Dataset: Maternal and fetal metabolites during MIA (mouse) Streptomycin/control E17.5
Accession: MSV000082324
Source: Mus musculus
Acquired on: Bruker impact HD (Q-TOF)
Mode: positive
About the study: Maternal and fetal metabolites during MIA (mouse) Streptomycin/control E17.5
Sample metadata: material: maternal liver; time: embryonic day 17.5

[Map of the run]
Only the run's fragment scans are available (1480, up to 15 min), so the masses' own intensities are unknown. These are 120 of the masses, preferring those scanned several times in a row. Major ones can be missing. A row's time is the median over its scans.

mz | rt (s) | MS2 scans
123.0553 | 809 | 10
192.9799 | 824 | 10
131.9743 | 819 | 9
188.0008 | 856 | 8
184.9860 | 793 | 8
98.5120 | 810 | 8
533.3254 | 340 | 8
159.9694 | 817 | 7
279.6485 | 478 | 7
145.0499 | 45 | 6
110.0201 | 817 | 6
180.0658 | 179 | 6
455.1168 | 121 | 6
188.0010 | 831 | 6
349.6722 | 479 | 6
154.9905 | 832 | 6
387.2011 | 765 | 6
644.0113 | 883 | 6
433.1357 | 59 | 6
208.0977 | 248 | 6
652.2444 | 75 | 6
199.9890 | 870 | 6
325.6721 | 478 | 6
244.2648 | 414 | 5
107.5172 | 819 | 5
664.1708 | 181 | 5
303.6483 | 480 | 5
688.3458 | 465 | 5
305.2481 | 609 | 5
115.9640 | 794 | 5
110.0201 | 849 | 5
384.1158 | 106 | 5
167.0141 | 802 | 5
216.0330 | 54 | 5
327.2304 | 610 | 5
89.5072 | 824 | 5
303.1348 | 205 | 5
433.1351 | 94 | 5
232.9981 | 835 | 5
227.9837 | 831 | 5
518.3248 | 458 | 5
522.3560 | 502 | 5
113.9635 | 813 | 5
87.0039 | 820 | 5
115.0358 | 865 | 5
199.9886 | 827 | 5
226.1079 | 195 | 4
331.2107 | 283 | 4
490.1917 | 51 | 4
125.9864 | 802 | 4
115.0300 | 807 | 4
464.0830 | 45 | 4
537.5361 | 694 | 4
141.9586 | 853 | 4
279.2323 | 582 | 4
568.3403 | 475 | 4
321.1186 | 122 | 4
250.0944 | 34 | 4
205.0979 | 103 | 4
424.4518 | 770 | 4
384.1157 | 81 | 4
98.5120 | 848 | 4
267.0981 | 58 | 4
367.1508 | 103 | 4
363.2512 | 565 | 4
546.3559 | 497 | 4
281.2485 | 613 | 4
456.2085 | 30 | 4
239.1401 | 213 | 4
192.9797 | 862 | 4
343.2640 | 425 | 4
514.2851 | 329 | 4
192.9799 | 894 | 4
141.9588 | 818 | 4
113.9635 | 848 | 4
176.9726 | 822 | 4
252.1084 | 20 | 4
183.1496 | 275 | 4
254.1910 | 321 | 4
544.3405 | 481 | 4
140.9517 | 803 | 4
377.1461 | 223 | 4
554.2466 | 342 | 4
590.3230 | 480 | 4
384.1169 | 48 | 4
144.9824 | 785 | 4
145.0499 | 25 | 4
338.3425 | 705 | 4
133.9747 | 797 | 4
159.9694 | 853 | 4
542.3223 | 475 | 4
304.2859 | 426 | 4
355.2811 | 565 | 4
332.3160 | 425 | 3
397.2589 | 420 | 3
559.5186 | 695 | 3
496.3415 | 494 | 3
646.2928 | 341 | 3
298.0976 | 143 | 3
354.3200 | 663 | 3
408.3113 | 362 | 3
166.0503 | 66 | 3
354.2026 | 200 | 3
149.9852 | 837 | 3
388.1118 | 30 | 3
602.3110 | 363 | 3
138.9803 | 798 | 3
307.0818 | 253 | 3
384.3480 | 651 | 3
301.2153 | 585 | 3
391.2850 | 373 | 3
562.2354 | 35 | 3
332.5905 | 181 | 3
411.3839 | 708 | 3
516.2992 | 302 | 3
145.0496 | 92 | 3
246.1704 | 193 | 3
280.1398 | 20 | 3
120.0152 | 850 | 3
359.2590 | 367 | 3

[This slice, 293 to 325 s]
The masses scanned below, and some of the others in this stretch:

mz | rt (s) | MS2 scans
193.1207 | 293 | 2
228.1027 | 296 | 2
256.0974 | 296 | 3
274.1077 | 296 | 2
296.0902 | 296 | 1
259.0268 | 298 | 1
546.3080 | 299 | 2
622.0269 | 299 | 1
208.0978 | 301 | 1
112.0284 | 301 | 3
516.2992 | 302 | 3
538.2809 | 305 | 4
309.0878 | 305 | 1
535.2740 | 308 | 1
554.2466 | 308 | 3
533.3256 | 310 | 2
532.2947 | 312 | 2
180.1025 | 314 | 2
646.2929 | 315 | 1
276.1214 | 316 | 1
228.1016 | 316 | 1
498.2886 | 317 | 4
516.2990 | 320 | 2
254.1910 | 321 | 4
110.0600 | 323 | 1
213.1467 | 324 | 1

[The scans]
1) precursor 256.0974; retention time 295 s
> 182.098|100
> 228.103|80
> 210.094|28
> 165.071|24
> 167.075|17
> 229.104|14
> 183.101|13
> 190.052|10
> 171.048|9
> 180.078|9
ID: Best ion formula, uncertain: C15H14NO3+. A better scan would help confirm this.
Peaks: 228.103: C14H14NO2+ | 210.094: C14H12NO+ | 182.098: C13H12N+ | 165.071: C13H9+

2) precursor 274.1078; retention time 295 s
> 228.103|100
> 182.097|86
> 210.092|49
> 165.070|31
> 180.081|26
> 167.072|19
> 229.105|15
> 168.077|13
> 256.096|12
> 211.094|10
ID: Ion C15H16NO4+, likely [M+H]+ of C15H15NO4; structure open.
Peaks: 256.096: C15H14NO3+ | 228.103: C14H14NO2+ | 210.092: C14H12NO+ | 182.097: C13H12N+ | 180.081: C13H10N+ | 167.072: C9H11O3+ | 165.070: C13H9+

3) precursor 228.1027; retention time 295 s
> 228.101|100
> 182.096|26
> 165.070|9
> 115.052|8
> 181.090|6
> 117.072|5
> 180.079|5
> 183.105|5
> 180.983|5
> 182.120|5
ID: The ion is C14H14NO2+. A better scan would help confirm this.

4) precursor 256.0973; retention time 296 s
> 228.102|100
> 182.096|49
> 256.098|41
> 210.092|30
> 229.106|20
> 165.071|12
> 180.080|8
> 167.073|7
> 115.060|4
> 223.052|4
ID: Comes out with scan 2, and together they fit one molecule, C15H15NO4, as [M+H]+ there and [M+H-H2O]+ here. That would make the ion C15H14NO3+.
Peaks: 256.098: precursor | 228.102: C14H14NO2+ | 210.092: C14H12NO+ | 182.096: C13H12N+ | 180.080: C13H10N+ | 165.071: C13H9+

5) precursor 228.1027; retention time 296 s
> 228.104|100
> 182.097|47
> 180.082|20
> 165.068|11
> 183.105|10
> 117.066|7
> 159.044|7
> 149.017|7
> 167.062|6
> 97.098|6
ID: Ion C14H14NO2+, likely [M+H]+ of C14H13NO2; structure open.
Peaks: 228.104: precursor | 182.097: C13H12N+ | 180.082: C13H10N+ | 159.044: C10H7O2+

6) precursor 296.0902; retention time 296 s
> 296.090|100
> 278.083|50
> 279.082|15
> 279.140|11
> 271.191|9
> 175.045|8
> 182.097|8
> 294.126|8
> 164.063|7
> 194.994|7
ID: Appears at about the same time as scan 2, and the two masses fit one molecule, C15H15NO4, as [M+H]+ there and [M+Na]+ here. The ion is then C15H15NNaO4+.

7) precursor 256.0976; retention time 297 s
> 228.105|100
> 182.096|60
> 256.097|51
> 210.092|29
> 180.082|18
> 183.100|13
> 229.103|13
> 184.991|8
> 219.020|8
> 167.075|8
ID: Elutes with scan 2, and the two masses fit one molecule, C15H15NO4, as [M+H]+ there and [M+H-H2O]+ here. So this ion is probably C15H14NO3+.

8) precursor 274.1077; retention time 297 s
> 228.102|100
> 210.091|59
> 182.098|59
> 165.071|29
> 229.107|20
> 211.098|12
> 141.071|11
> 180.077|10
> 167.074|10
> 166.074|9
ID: Ion C15H16NO4+, likely [M+H]+ of C15H15NO4; structure open.
Peaks: 228.102: C14H14NO2+ | 210.091: C14H12NO+ | 165.071: C13H9+ | 141.071: C11H9+

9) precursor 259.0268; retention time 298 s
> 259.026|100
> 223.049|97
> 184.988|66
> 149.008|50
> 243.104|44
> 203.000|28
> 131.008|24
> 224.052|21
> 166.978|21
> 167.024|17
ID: Precursor loses HCl to 223.049.

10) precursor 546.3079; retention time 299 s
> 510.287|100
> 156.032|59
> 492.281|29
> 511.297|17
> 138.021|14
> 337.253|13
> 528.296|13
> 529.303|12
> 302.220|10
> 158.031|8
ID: Best ion formula, uncertain: C27H48NO8S+.
Peaks: 528.296: C27H46NO7S+ | 510.287: C27H44NO6S+ | 492.281: C27H42NO5S+ | 337.253: C24H33O+ | 158.031: C2H8NO7+ | 156.032: C3H10NO4S+
Structure candidates for C27H47NO8S [M+H]+, most likely first: 38% CC(CCC(=O)NC(CO)CS(=O)(=O)O)C1CCC2C3C(O)CC4CC(O)CCC4(C)C3CC(O)C12C | 62% not listed

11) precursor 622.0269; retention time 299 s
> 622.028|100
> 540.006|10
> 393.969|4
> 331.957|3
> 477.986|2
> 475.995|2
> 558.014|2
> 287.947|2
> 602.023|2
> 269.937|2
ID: Precursor loses HF to 602.023, CH2O2 + H2O to 558.014.

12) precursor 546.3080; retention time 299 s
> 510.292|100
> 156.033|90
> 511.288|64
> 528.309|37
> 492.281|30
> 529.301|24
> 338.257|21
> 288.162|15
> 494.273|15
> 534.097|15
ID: Tentatively CC(CCC(=O)NC(CO)CS(=O)(=O)O)C1CCC2C3C(O)CC4CC(O)CCC4(C)C3CC(O)C12C (C27H47NO8S, [M+H]+). A better scan would help confirm this.
Peaks: 510.292: C27H44NO6S+ | 492.281: C27H42NO5S+ | 338.257: C16H36NO6+ | 156.033: C3H10NO4S+
Structure candidates for C27H47NO8S [M+H]+, most likely first: 61% CC(CCC(=O)NC(CO)CS(=O)(=O)O)C1CCC2C3C(O)CC4CC(O)CCC4(C)C3CC(O)C12C | 39% not listed

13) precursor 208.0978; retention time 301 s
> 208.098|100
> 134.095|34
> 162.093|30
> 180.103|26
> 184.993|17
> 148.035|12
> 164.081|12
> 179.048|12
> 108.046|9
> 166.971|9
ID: Best ion formula, uncertain: C11H14NO3+.

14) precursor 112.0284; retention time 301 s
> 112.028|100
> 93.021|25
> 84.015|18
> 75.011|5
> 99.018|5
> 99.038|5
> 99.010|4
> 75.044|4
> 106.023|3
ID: Unassigned.

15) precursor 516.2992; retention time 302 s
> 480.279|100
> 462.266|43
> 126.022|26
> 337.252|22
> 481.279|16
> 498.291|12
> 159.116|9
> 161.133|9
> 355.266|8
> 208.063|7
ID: [M+H]+ of C26H45NO7S. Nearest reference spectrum taurohyocholic acid, C1CC2C(C(O)C(O)C3CC(O)CCC32C)C2CCC(C(C)CCC(=O)NCCS(=O)(=O)O)C12C; the fit is partial, so an isomer is as likely.
Peaks: 498.291: C26H44NO6S+ | 480.279: C26H42NO5S+ | 462.266: C26H40NO4S+ | 337.252: C24H33O+ | 126.022: C2H8NO3S+

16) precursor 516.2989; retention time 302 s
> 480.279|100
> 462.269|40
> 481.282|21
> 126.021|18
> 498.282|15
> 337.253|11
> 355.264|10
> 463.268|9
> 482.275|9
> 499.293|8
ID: Tentative: taurohyocholic acid (C26H45NO7S, [M+H]+), CC(CCC(=O)NCCS(=O)(=O)O)C1CCC2C3C(O)C(O)C4CC(O)CCC4(C)C3CCC12C, or a close isomer.
Peaks: 480.279: C26H42NO5S+ | 462.269: C26H40NO4S+ | 355.264: C24H35O2+ | 337.253: C24H33O+ | 126.021: C2H8NO3S+

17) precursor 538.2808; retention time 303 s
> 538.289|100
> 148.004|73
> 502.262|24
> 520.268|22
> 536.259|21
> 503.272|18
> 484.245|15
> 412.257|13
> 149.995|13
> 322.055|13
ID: Elutes with scan 15, and the two masses fit one molecule, C26H45NO7S, as [M+H]+ there and [M+Na]+ here. Going by this scan only: Precursor loses H2O to 520.268, 2 H2O to 502.262.

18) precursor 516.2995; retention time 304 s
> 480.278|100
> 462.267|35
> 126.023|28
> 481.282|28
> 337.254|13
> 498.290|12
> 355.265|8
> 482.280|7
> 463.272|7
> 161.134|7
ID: taurohyocholic acid, C26H45NO7S, [M+H]+, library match (level 2). SMILES CC(CCC(=O)NCCS(=O)(=O)O)C1CCC2C3C(O)C(O)C4CC(O)CCC4(C)C3CCC12C.
Peaks: 498.290: C26H44NO6S+ | 480.278: C26H42NO5S+ | 462.267: C26H40NO4S+ | 337.254: C24H33O+ | 126.023: C2H8NO3S+

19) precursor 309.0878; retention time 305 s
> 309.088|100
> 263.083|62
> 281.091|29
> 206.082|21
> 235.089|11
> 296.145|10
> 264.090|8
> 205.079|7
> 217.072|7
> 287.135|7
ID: Ion C17H13N2O4+, likely [M+H]+ of C17H12N2O4; structure open.
Peaks: 309.088: precursor | 281.091: C16H13N2O3+ | 263.083: C16H11N2O2+ | 235.089: C15H11N2O+
Structure candidates for C17H12N2O4 [M+H]+, most likely first: 47% Flazin, O=C(O)c1cc2c([nH]c3ccccc32)c(-c2ccc(CO)o2)n1 | 3% Chaetominedione, O=c1[nH]c(O)c2cc3ccccc3nc2c1-c1ccc(CO)o1 | 50% not listed

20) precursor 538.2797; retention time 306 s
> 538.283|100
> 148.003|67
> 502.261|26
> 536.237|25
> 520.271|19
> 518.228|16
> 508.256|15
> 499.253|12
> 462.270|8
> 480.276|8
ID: Appears at about the same time as scan 18, and the two masses fit one molecule, C26H45NO7S, as [M+H]+ there and [M+Na]+ here. So this ion is probably C26H45NNaO7S+.
Peaks: 538.283: precursor | 520.271: C26H43NNaO6S+

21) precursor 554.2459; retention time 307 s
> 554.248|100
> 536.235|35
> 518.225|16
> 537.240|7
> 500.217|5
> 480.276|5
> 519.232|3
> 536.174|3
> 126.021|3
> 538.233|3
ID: Precursor loses H2O to 536.235, 2 H2O to 518.225, 3 H2O to 500.217.

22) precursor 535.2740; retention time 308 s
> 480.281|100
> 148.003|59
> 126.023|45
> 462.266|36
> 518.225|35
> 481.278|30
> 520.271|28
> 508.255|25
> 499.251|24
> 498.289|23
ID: Precursor loses 2 H2O to 499.251.

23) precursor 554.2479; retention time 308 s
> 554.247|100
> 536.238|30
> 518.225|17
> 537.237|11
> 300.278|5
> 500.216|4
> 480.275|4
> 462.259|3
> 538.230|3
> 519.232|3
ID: Precursor loses H2O to 536.238, 2 H2O to 518.225, 3 H2O to 500.216.

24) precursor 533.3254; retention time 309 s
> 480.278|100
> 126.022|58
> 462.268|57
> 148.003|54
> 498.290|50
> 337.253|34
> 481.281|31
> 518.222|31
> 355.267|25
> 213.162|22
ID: Tentatively taurohyocholic acid, CC(CCC(=O)NCCS(=O)(=O)O)C1CCC2C3C(O)C(O)C4CC(O)CCC4(C)C3CCC12C or a related isomer (C26H45NO7S, [M+NH4]+). Likely class: Steroids and steroid derivatives.
Peaks: 498.290: C26H44NO6S+ | 480.278: C26H42NO5S+ | 462.268: C26H40NO4S+ | 126.022: C2H8NO3S+
Structure candidates for C26H45NO7S [M+NH4]+, most likely first: 12% taurohyocholic acid, CC(CCC(=O)NCCS(=O)(=O)O)C1CCC2C3C(O)C(O)C4CC(O)CCC4(C)C3CCC12C | 88% not listed

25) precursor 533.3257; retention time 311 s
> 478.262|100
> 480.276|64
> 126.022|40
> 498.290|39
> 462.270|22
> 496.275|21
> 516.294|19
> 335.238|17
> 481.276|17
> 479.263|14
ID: Best ion formula, uncertain: C26H49N2O7S+.

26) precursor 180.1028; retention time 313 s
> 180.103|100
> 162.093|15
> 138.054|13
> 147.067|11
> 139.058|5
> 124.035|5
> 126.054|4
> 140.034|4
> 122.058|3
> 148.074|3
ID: Ion C10H14NO2+, likely [M+H]+ of C10H13NO2; structure open.
Peaks: 180.103: precursor | 162.093: C10H12NO+ | 138.054: C7H8NO2+ | 126.054: C6H8NO2+

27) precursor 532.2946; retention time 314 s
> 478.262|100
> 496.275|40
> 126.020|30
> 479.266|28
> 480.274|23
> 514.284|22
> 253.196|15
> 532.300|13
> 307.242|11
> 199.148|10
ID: Tentatively CC(CC(O)C(=O)NCCS(=O)(=O)O)C1CCC2C3C(O)CC4CC(O)CCC4(C)C3CC(O)C12C or a related isomer (C26H45NO8S, [M+H]+). Likely class: Steroids and steroid derivatives.
Peaks: 532.300: precursor | 514.284: C26H44NO7S+ | 496.275: C26H42NO6S+ | 478.262: C26H40NO5S+ | 307.242: C23H31+ | 253.196: C19H25+ | 199.148: C15H19+ | 126.020: C5H4NO3+
Structure candidates for C26H45NO8S [M+H]+, most likely first: 17% CC(CC(O)C(=O)NCCS(=O)(=O)O)C1CCC2C3C(O)CC4CC(O)CCC4(C)C3CC(O)C12C | 3% CC(CC(O)C(=O)NCCS(=O)(=O)O)C1CC(O)C2C3C(O)CC4CC(O)CCC4(C)C3CCC12C | 80% not listed

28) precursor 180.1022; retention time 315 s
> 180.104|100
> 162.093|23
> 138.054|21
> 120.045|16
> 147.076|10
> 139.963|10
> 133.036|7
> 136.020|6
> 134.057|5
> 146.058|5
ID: Ion C10H14NO2+, likely [M+H]+ of C10H13NO2; structure open.
Peaks: 180.104: precursor | 162.093: C10H12NO+ | 138.054: C7H8NO2+ | 120.045: C7H6NO+

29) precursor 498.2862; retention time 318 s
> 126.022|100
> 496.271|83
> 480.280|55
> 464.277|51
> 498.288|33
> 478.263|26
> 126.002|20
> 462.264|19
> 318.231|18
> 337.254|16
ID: The ion is C26H44NO6S+. A better scan would help confirm this.

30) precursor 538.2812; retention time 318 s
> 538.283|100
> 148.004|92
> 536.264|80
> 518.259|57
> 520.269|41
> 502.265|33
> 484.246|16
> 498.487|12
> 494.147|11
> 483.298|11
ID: This mass peaks at the same time as that of scan 18, and together they fit one molecule, C26H45NO7S, as [M+H]+ there and [M+Na]+ here. The ion is then C26H45NNaO7S+.

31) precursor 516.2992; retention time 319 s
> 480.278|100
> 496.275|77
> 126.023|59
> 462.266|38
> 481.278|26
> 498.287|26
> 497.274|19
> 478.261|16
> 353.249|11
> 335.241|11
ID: Likely taurohyocholic acid, CC(CCC(=O)NCCS(=O)(=O)O)C1CCC2C3C(O)C(O)C4CC(O)CCC4(C)C3CCC12C or a close isomer (C26H45NO7S, [M+H]+). Likely class: Steroids and steroid derivatives.
Peaks: 498.287: C26H44NO6S+ | 480.278: C26H42NO5S+ | 462.266: C26H40NO4S+ | 353.249: C24H33O2+ | 335.241: C21H35OS+ | 126.023: C2H8NO3S+
Structure candidates for C26H45NO7S [M+H]+, most likely first: 18% taurohyocholic acid, CC(CCC(=O)NCCS(=O)(=O)O)C1CCC2C3C(O)C(O)C4CC(O)CCC4(C)C3CCC12C | 5% CC(CCC(=O)NCCS(=O)(=O)O)C1CCC2C3CC(O)C4CC(O)CCC4(C)C3CC(O)C12C | 3% CC(CCC(=O)NCCS(=O)(=O)O)C1CCC2C3(O)CCC4CC(O)CCC4(C)C3CC(O)C12C | 74% not listed

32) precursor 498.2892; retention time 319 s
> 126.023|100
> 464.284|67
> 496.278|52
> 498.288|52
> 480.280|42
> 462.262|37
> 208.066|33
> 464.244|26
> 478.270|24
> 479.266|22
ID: Comes out with scan 31, and together they fit one molecule, C26H45NO7S, as [M+H]+ there and [M+H-H2O]+ here. The ion is then C26H44NO6S+.
Peaks: 498.288: precursor | 480.280: C26H42NO5S+ | 464.244: C25H38NO5S+ | 208.066: C7H14NO4S+ | 126.023: C2H8NO3S+

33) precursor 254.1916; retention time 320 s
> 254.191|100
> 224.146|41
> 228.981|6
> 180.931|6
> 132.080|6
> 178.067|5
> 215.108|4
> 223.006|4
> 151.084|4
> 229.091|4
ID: Best ion formula, uncertain: C18H24N+. A better scan would help confirm this.

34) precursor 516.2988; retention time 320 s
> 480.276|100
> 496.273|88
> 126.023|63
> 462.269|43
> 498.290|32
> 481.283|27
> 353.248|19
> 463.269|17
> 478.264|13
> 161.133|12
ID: Likely taurohyocholic acid, CC(CCC(=O)NCCS(=O)(=O)O)C1CCC2C3C(O)C(O)C4CC(O)CCC4(C)C3CCC12C or a close isomer (C26H45NO7S, [M+H]+). Likely class: Steroids and steroid derivatives.
Peaks: 498.290: C26H44NO6S+ | 480.276: C26H42NO5S+ | 462.269: C26H40NO4S+ | 353.248: C24H33O2+ | 161.133: C12H17+ | 126.023: C2H8NO3S+
Structure candidates for C26H45NO7S [M+H]+, most likely first: 18% taurohyocholic acid, CC(CCC(=O)NCCS(=O)(=O)O)C1CCC2C3C(O)C(O)C4CC(O)CCC4(C)C3CCC12C | 5% CC(CCC(=O)NCCS(=O)(=O)O)C1CCC2C3CC(O)C4CC(O)CCC4(C)C3CC(O)C12C | 3% CC(CCC(=O)NCCS(=O)(=O)O)C1CCC2C3(O)CCC4CC(O)CCC4(C)C3CC(O)C12C | 74% not listed

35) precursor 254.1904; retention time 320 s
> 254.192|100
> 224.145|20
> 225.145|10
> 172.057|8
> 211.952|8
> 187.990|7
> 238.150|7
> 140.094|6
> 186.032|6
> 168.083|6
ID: Best ion formula, uncertain: C18H24N+. A better scan would help confirm this.

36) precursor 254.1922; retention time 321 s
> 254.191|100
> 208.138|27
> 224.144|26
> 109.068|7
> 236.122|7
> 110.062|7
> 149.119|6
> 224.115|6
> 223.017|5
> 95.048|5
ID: Best ion formula, uncertain: C18H24N+. A better scan would help confirm this.

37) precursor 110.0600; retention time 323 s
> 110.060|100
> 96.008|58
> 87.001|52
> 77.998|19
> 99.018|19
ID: Best ion formula, uncertain: C6H8NO+. Much of the strong signal is not assigned to this ion.

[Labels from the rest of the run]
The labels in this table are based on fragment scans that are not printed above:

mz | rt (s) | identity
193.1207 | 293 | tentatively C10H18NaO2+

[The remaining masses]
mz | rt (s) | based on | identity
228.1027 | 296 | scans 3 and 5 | probably C14H13NO2 [M+H]+
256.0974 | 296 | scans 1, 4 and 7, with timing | probably [M+H-H2O]+ of the molecule that gives 274.1077 (C15H15NO4)
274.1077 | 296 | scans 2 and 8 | probably C15H15NO4 [M+H]+
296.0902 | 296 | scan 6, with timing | probably [M+Na]+ of the molecule that gives 274.1077 (C15H15NO4)
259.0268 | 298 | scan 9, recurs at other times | not assigned (perhaps background, or a peak's tail)
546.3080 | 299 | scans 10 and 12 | tentatively CC(CCC(=O)NC(CO)CS(=O)(=O)O)C1CCC2C3C(O)CC4CC(O)CCC4(C)C3CC(O)C12C, C27H47NO8S [M+H]+
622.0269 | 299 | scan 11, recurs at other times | not assigned (perhaps background, or a peak's tail)
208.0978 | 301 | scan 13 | tentatively C11H14NO3+
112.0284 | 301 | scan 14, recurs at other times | not assigned (perhaps background, or a peak's tail)
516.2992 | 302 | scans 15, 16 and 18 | putatively taurohyocholic acid, C26H45NO7S [M+H]+
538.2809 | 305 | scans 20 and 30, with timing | probably [M+Na]+ of the molecule that gives 516.2992 (putatively taurohyocholic acid)
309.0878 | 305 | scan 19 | probably C17H12N2O4 [M+H]+
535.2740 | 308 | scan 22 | not assigned
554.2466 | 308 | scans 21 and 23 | not assigned
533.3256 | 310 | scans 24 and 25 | tentatively taurohyocholic acid or an isomer, C26H45NO7S [M+NH4]+
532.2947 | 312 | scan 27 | tentatively CC(CC(O)C(=O)NCCS(=O)(=O)O)C1CCC2C3C(O)CC4CC(O)CCC4(C)C3CC(O)C12C or an isomer, C26H45NO8S [M+H]+
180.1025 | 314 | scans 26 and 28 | probably C10H13NO2 [M+H]+
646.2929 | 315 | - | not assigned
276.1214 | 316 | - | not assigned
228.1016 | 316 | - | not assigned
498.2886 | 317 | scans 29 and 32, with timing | probably [M+H-H2O]+ of the molecule that gives 516.2990 (likely taurohyocholic acid or an isomer)
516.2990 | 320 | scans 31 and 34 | likely taurohyocholic acid or an isomer, C26H45NO7S [M+H]+
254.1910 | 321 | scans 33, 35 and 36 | tentatively C18H24N+
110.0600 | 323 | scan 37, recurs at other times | tentatively C6H8NO+ (the spectrum may be mixed) (perhaps background, or a peak's tail)
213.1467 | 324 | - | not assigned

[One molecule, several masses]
- At 296 s, 3 masses probably come from one molecule, C15H15NO4: 274.1077 [M+H]+, 296.0902 [M+Na]+ and 256.0974 [M+H-H2O]+.
- At 302 s, 2 masses probably come from one molecule, putatively taurohyocholic acid (C26H45NO7S): 516.2992 [M+H]+ and 538.2809 [M+Na]+.
- At 320 s, 2 masses probably come from one molecule, likely taurohyocholic acid or an isomer (C26H45NO7S): 516.2990 [M+H]+ and 498.2886 [M+H-H2O]+.